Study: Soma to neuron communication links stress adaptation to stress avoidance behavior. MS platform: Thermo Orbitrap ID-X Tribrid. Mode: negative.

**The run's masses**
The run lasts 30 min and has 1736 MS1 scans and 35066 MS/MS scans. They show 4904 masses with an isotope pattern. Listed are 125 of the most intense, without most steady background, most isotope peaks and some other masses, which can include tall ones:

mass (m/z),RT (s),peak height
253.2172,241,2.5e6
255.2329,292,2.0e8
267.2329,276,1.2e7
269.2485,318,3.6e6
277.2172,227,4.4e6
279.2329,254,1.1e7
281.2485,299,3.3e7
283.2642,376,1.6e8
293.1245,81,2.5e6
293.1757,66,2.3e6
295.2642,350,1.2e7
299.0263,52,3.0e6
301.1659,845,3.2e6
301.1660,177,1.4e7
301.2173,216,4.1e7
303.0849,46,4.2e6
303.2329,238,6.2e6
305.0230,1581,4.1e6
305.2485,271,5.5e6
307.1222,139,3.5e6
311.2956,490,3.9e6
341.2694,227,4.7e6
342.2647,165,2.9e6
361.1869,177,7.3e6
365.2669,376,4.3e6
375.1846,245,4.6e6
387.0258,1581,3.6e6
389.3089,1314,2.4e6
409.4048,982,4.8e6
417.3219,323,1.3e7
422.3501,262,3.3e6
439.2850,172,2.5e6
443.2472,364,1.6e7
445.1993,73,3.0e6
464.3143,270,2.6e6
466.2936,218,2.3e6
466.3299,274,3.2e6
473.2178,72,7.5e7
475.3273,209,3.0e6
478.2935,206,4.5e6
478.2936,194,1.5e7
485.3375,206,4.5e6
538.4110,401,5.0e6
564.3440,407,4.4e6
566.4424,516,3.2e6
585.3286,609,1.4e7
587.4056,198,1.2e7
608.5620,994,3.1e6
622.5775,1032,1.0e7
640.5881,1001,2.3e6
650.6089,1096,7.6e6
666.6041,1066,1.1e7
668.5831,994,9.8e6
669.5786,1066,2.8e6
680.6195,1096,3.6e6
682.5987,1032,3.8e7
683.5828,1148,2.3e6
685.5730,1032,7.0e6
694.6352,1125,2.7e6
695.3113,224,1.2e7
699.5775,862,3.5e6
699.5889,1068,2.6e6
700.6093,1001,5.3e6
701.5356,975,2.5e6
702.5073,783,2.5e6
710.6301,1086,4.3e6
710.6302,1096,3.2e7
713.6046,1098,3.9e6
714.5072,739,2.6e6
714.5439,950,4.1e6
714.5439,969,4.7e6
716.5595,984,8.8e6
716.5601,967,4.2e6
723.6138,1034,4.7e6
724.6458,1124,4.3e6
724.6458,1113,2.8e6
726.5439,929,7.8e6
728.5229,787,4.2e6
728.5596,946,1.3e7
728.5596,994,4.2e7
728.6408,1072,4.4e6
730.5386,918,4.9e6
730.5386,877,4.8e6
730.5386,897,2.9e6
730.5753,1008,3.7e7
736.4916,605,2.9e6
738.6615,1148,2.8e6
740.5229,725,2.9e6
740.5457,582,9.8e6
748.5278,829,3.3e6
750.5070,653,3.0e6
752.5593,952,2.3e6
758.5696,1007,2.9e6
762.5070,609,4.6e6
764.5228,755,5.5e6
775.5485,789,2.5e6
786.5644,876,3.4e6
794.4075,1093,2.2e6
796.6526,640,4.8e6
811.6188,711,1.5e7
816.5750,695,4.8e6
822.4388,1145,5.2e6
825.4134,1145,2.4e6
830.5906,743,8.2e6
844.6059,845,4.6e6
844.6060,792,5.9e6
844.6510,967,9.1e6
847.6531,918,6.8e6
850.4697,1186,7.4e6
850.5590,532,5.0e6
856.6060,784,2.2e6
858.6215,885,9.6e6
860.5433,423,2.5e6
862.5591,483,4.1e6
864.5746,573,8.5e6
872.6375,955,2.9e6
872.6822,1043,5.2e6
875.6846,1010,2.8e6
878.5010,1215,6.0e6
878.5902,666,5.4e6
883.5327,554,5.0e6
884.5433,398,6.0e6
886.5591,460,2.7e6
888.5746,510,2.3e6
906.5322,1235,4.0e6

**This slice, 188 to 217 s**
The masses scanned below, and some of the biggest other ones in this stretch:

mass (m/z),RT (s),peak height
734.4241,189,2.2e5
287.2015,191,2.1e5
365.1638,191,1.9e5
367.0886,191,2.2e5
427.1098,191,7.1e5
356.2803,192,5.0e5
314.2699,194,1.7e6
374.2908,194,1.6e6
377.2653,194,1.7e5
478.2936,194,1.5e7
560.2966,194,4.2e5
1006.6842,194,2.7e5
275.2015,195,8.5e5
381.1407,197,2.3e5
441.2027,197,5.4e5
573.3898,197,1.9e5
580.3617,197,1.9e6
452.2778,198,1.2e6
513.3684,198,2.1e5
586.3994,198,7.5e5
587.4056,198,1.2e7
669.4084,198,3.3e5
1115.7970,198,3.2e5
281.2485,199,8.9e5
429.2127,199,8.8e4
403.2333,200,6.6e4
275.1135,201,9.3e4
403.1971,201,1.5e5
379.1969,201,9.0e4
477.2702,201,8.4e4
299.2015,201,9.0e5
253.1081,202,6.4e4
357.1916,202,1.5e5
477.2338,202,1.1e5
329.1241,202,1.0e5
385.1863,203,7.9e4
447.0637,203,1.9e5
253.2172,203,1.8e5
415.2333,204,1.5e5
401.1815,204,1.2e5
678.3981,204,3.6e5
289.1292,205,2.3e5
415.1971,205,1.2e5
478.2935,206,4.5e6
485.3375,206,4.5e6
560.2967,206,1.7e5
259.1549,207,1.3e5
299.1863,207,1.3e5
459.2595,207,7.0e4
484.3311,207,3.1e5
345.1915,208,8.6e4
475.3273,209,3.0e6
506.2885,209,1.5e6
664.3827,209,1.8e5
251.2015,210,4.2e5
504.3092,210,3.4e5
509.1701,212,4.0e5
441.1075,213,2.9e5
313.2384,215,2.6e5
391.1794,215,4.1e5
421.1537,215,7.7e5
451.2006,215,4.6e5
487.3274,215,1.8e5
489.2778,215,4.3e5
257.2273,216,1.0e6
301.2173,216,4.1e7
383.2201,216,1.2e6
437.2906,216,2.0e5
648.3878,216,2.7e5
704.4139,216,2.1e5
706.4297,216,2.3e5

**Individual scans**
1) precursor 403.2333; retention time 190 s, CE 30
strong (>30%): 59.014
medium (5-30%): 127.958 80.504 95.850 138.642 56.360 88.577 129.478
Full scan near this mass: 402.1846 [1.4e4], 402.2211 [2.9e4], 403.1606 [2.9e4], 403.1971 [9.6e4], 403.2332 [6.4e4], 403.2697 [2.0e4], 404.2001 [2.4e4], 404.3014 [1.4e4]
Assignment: Ion formula C20H35O8-; adduct and structure open. This scan alone may not settle the call. Much of the strong signal is not assigned to this ion. The spectrum may be mixed.

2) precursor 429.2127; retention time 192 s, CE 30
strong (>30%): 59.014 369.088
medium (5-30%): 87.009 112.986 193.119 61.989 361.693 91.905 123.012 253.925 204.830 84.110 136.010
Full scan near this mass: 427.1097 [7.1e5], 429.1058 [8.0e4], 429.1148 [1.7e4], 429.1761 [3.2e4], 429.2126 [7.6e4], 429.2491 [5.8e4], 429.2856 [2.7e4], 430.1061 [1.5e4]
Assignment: Tentative composition C21H33O9-. This scan alone may not settle the call. Much of the strong signal is not assigned to this ion. The spectrum may be mixed.

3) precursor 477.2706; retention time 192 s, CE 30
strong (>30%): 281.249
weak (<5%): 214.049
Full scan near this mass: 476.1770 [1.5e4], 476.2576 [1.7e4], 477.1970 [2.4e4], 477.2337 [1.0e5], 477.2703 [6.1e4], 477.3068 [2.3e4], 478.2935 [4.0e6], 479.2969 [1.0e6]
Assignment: Tentative composition C23H41O10-. This scan alone may not settle the call. The spectrum may be mixed.
Peaks:
  281.249 C18H33O2-

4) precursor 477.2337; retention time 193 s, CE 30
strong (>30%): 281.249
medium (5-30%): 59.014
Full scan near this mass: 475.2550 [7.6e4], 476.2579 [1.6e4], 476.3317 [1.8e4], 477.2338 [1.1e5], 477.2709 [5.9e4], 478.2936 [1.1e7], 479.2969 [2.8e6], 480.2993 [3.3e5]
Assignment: Tentative composition C22H37O11-. This scan alone may not settle the call.
Peaks:
  59.014 C2H3O2-
  281.249 C18H33O2-

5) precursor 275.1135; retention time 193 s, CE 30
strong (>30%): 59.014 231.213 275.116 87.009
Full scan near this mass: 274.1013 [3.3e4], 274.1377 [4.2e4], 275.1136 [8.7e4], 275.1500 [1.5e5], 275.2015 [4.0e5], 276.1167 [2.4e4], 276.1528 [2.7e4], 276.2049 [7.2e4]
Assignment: Tentative composition C12H19O7-. The spectrum may be mixed.
Peaks:
  59.014 C2H3O2-
  87.009 C3H3O3-
  275.116 C12H19O7- (precursor)

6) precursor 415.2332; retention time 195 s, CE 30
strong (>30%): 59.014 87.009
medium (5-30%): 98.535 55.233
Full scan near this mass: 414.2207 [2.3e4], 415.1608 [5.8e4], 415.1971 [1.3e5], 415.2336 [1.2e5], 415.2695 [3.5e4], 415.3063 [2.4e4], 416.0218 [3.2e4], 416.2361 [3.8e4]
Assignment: Tentative composition C21H35O8-. The spectrum may be mixed.
Peaks:
  59.014 C2H3O2-
  87.009 C3H3O3-

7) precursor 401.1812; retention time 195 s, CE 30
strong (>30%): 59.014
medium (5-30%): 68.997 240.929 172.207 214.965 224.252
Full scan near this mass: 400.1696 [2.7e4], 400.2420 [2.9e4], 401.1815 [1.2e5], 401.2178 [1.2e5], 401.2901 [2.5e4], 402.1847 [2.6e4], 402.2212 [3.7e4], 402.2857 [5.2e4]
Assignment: Tentative composition C19H29O9-. The spectrum may be mixed.

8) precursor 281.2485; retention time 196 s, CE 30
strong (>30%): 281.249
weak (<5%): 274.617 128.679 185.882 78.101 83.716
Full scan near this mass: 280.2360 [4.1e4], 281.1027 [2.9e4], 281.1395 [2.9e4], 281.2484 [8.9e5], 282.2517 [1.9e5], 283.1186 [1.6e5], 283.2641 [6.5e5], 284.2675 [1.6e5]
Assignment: Ion formula C18H33O2-; adduct and structure open. This scan alone may not settle the call.

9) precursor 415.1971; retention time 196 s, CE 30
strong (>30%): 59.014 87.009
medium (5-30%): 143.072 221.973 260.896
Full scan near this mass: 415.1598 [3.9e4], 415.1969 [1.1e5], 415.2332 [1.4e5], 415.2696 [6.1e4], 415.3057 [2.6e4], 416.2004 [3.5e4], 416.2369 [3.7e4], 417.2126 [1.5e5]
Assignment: Tentative composition C20H31O9-. The spectrum may be mixed.
Peaks:
  59.014 C2H3O2-
  87.009 C3H3O3-
  143.072 C7H11O3-

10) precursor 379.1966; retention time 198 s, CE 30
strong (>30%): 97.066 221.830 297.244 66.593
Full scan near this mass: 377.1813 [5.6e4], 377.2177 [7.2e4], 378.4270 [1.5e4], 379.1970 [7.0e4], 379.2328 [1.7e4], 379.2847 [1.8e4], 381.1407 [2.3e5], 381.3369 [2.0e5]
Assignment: Tentative composition C17H31O9-. Much of the strong signal is not assigned to this ion.

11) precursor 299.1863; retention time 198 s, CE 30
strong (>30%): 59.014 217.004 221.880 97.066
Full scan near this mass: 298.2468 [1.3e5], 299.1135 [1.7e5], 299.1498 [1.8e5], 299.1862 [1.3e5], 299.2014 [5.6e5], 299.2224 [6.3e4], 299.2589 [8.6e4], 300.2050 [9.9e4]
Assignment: Ion formula C16H27O5-; adduct and structure open.
Peaks:
  59.014 C2H3O2-
  97.066 C6H9O-

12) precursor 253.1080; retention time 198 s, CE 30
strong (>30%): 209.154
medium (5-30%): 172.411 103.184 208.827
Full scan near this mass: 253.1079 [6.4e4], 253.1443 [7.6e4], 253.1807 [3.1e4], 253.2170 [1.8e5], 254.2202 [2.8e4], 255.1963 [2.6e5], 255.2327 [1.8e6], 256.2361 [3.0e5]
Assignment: Tentative composition C13H17O5-. Another ion of the same compound would help confirm this. The spectrum may be mixed.

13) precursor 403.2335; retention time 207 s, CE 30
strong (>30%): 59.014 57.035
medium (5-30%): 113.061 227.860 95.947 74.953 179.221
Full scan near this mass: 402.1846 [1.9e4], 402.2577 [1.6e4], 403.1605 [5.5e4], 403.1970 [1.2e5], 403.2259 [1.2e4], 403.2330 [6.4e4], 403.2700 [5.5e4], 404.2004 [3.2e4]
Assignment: Ion formula C20H35O8-; adduct and structure open.
Peaks:
  57.035 C3H5O-
  59.014 C2H3O2-
  113.061 C6H9O2-

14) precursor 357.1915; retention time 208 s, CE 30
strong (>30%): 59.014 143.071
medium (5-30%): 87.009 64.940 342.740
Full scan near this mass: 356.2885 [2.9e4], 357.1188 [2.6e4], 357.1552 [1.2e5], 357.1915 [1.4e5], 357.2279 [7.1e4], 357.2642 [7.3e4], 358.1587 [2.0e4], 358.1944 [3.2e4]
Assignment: Ion formula C18H29O7-; adduct and structure open.
Peaks:
  59.014 C2H3O2-
  87.009 C3H3O3-
  143.071 C7H11O3-

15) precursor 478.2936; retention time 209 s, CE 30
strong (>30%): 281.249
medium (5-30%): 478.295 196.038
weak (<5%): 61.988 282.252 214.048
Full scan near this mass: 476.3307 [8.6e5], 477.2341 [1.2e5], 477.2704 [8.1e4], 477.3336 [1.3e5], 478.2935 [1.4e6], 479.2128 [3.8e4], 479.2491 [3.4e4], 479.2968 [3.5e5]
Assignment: lysophosphatidylethanolamine; LPE 18:1; C23H46NO7P; [M-H]-.
Peaks:
  196.038 C5H11NO5P-
  281.249 C18H33O2-
  478.295 C23H45NO7P- (precursor)

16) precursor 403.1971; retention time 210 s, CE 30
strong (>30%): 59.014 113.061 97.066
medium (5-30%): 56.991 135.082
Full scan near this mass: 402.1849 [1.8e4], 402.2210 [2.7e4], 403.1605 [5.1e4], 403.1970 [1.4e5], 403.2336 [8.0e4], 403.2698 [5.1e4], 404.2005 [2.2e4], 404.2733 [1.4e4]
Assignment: Ion formula C19H31O9-; adduct and structure open.
Peaks:
  59.014 C2H3O2-
  97.066 C6H9O-
  113.061 C6H9O2-
  135.082 C9H11O-

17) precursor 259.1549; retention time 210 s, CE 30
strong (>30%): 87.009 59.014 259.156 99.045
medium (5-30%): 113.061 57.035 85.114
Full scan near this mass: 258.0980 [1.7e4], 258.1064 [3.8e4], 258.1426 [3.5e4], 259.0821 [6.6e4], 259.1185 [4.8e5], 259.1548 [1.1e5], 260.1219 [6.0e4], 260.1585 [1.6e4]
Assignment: Ion formula C13H23O5-; adduct and structure open.
Peaks:
  57.035 C3H5O-
  59.014 C2H3O2-
  87.009 C3H3O3-
  99.045 C5H7O2-
  113.061 C6H9O2-
  259.156 C13H23O5- (precursor)

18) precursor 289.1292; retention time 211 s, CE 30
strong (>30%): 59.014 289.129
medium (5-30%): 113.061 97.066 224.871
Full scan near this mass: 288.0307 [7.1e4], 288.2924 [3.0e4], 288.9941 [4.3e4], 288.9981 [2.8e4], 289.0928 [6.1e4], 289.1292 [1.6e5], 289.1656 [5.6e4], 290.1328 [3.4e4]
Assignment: Ion formula C13H21O7-; adduct and structure open.
Peaks:
  59.014 C2H3O2-
  97.066 C6H9O-
  113.061 C6H9O2-
  289.129 C13H21O7- (precursor)

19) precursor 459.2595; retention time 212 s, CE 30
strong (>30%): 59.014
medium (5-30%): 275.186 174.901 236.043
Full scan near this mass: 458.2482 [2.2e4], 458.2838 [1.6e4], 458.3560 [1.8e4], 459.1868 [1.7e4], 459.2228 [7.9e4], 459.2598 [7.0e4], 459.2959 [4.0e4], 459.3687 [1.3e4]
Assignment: Tentative composition C23H39O9-. The spectrum may be mixed.
Peaks:
  59.014 C2H3O2-
  275.186 C14H27O5-

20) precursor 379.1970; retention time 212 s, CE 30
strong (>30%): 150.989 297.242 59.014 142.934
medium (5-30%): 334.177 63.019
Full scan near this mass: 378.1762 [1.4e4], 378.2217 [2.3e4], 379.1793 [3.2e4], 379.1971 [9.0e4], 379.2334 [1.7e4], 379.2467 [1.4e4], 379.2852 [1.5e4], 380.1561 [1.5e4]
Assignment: Tentative composition C17H31O9-. Another ion of the same compound would help confirm this. Much of the strong signal is not assigned to this ion. The spectrum may be mixed.

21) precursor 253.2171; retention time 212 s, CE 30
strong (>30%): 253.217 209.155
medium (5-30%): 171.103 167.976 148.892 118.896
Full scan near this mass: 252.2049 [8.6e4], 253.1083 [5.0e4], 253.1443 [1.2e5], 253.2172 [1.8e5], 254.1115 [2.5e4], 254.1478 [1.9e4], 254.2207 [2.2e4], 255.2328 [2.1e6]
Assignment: Ion formula C16H29O2-; adduct and structure open. May be an in-source fragment.
Peaks:
  209.155 C13H21O2-
  253.217 C16H29O2- (precursor)

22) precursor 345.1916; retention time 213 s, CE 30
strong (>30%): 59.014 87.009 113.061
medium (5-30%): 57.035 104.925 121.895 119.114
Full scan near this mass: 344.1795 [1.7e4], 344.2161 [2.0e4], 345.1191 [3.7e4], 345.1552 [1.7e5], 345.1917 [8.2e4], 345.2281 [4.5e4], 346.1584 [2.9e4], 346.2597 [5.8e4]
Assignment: Ion formula C17H29O7-; adduct and structure open.
Peaks:
  57.035 C3H5O-
  59.014 C2H3O2-
  87.009 C3H3O3-
  113.061 C6H9O2-

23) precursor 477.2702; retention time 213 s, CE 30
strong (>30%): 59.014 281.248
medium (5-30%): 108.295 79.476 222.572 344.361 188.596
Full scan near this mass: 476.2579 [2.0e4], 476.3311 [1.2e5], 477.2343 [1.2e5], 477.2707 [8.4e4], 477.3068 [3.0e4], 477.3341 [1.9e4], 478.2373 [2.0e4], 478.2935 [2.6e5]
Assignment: Tentative composition C23H41O10-. Another ion of the same compound would help confirm this. The spectrum may be mixed.
Peaks:
  59.014 C2H3O2-
  281.248 C18H33O2-

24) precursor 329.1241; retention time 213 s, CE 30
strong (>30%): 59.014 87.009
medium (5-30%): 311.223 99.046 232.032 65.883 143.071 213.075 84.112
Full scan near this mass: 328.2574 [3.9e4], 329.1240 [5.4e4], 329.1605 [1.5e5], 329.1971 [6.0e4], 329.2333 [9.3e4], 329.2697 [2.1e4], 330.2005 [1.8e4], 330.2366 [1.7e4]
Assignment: Tentative composition C15H21O8-. This scan alone may not settle the call. The spectrum may be mixed.
Peaks:
  59.014 C2H3O2-
  87.009 C3H3O3-
  99.046 C5H7O2-
  143.071 C7H11O3-

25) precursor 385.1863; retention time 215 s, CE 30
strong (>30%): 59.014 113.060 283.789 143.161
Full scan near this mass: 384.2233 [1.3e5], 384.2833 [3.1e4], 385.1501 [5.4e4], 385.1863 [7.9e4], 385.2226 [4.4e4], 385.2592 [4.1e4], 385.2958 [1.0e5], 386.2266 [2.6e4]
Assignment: Ion formula C19H29O8-; adduct and structure open.
Peaks:
  59.014 C2H3O2-
  113.060 C6H9O2-

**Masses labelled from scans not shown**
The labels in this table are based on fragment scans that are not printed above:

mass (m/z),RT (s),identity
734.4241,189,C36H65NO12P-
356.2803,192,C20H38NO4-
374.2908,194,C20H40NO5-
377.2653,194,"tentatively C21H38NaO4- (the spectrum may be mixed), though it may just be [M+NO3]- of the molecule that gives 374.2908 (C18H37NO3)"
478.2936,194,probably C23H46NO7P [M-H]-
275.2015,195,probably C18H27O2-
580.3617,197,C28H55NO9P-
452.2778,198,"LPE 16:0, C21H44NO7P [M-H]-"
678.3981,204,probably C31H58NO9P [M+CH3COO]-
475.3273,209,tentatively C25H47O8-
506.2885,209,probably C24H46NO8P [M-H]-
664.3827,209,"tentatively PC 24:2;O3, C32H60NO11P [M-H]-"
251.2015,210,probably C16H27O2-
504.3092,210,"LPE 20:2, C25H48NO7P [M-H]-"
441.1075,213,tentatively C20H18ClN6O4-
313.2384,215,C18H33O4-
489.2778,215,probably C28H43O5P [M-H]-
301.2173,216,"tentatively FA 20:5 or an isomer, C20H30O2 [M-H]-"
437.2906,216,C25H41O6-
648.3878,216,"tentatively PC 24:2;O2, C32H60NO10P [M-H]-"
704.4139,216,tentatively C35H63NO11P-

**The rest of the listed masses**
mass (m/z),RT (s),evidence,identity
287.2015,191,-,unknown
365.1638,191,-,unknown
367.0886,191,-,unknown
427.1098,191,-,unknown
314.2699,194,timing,probably [M-H]- of the molecule that gives 374.2908 (C18H37NO3)
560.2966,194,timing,probably [M-H+CH3COONa]- of the molecule that gives 478.2936 (C23H46NO7P)
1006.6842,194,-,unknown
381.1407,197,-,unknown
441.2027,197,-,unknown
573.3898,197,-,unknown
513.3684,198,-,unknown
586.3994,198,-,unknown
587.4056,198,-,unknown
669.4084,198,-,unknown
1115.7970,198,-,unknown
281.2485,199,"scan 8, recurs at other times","probably C18H33O2- (perhaps background, or a peak's tail)"
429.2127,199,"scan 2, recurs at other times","tentatively C21H33O9- (the spectrum may be mixed) (perhaps background, or a peak's tail)"
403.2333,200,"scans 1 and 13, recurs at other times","probably C20H35O8- (the spectrum may be mixed) (perhaps background, or a peak's tail)"
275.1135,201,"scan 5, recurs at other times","tentatively C12H19O7- (the spectrum may be mixed) (perhaps background, or a peak's tail)"
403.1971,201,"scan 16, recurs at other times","C19H31O9- (perhaps background, or a peak's tail)"
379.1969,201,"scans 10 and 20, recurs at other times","tentatively C17H31O9- (the spectrum may be mixed) (perhaps background, or a peak's tail)"
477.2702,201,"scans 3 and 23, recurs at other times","tentatively C23H41O10- (the spectrum may be mixed) (perhaps background, or a peak's tail)"
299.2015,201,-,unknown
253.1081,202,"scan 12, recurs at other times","tentatively C13H17O5- (the spectrum may be mixed) (perhaps background, or a peak's tail)"
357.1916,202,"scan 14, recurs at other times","C18H29O7- (perhaps background, or a peak's tail)"
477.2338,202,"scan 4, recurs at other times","tentatively C22H37O11- (perhaps background, or a peak's tail)"
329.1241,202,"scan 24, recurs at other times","tentatively C15H21O8- (the spectrum may be mixed) (perhaps background, or a peak's tail)"
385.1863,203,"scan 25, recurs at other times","C19H29O8- (perhaps background, or a peak's tail)"
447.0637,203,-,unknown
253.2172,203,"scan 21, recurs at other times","C16H29O2- (perhaps background, or a peak's tail)"
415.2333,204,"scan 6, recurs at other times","tentatively C21H35O8- (the spectrum may be mixed) (perhaps background, or a peak's tail)"
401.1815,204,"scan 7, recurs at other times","tentatively C19H29O9- (the spectrum may be mixed) (perhaps background, or a peak's tail)"
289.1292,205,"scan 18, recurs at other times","C13H21O7- (perhaps background, or a peak's tail)"
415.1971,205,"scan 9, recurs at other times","tentatively C20H31O9- (the spectrum may be mixed) (perhaps background, or a peak's tail)"
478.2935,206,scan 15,"LPE 18:1, C23H46NO7P [M-H]-"
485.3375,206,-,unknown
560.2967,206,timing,probably [M-H+CH3COONa]- of the molecule that gives 478.2935 (LPE 18:1)
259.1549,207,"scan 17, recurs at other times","C13H23O5- (perhaps background, or a peak's tail)"
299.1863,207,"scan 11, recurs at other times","C16H27O5- (perhaps background, or a peak's tail)"
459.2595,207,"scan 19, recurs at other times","tentatively C23H39O9- (the spectrum may be mixed) (perhaps background, or a peak's tail)"
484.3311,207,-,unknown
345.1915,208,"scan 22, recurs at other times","C17H29O7- (perhaps background, or a peak's tail)"
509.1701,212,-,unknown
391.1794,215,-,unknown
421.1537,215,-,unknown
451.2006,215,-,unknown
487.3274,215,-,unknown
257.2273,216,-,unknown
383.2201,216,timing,probably [M-H+CH3COONa]- of the molecule that gives 301.2173 (tentatively FA 20:5 or an isomer)
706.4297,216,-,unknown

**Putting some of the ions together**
- At 194 s, 2 masses probably come from one molecule, C23H46NO7P: 478.2936 [M-H]- and 560.2966 [M-H+CH3COONa]-.
- At 194 s, 2 masses probably come from one molecule, C18H37NO3: 374.2908 [M+CH3COO]- and 314.2699 [M-H]-.
- At 206 s, 2 masses probably come from one molecule, LPE 18:1 (C23H46NO7P): 478.2935 [M-H]- and 560.2967 [M-H+CH3COONa]-.
- At 216 s, 2 masses probably come from one molecule, tentatively FA 20:5 or an isomer (C20H30O2): 301.2173 [M-H]- and 383.2201 [M-H+CH3COONa]-.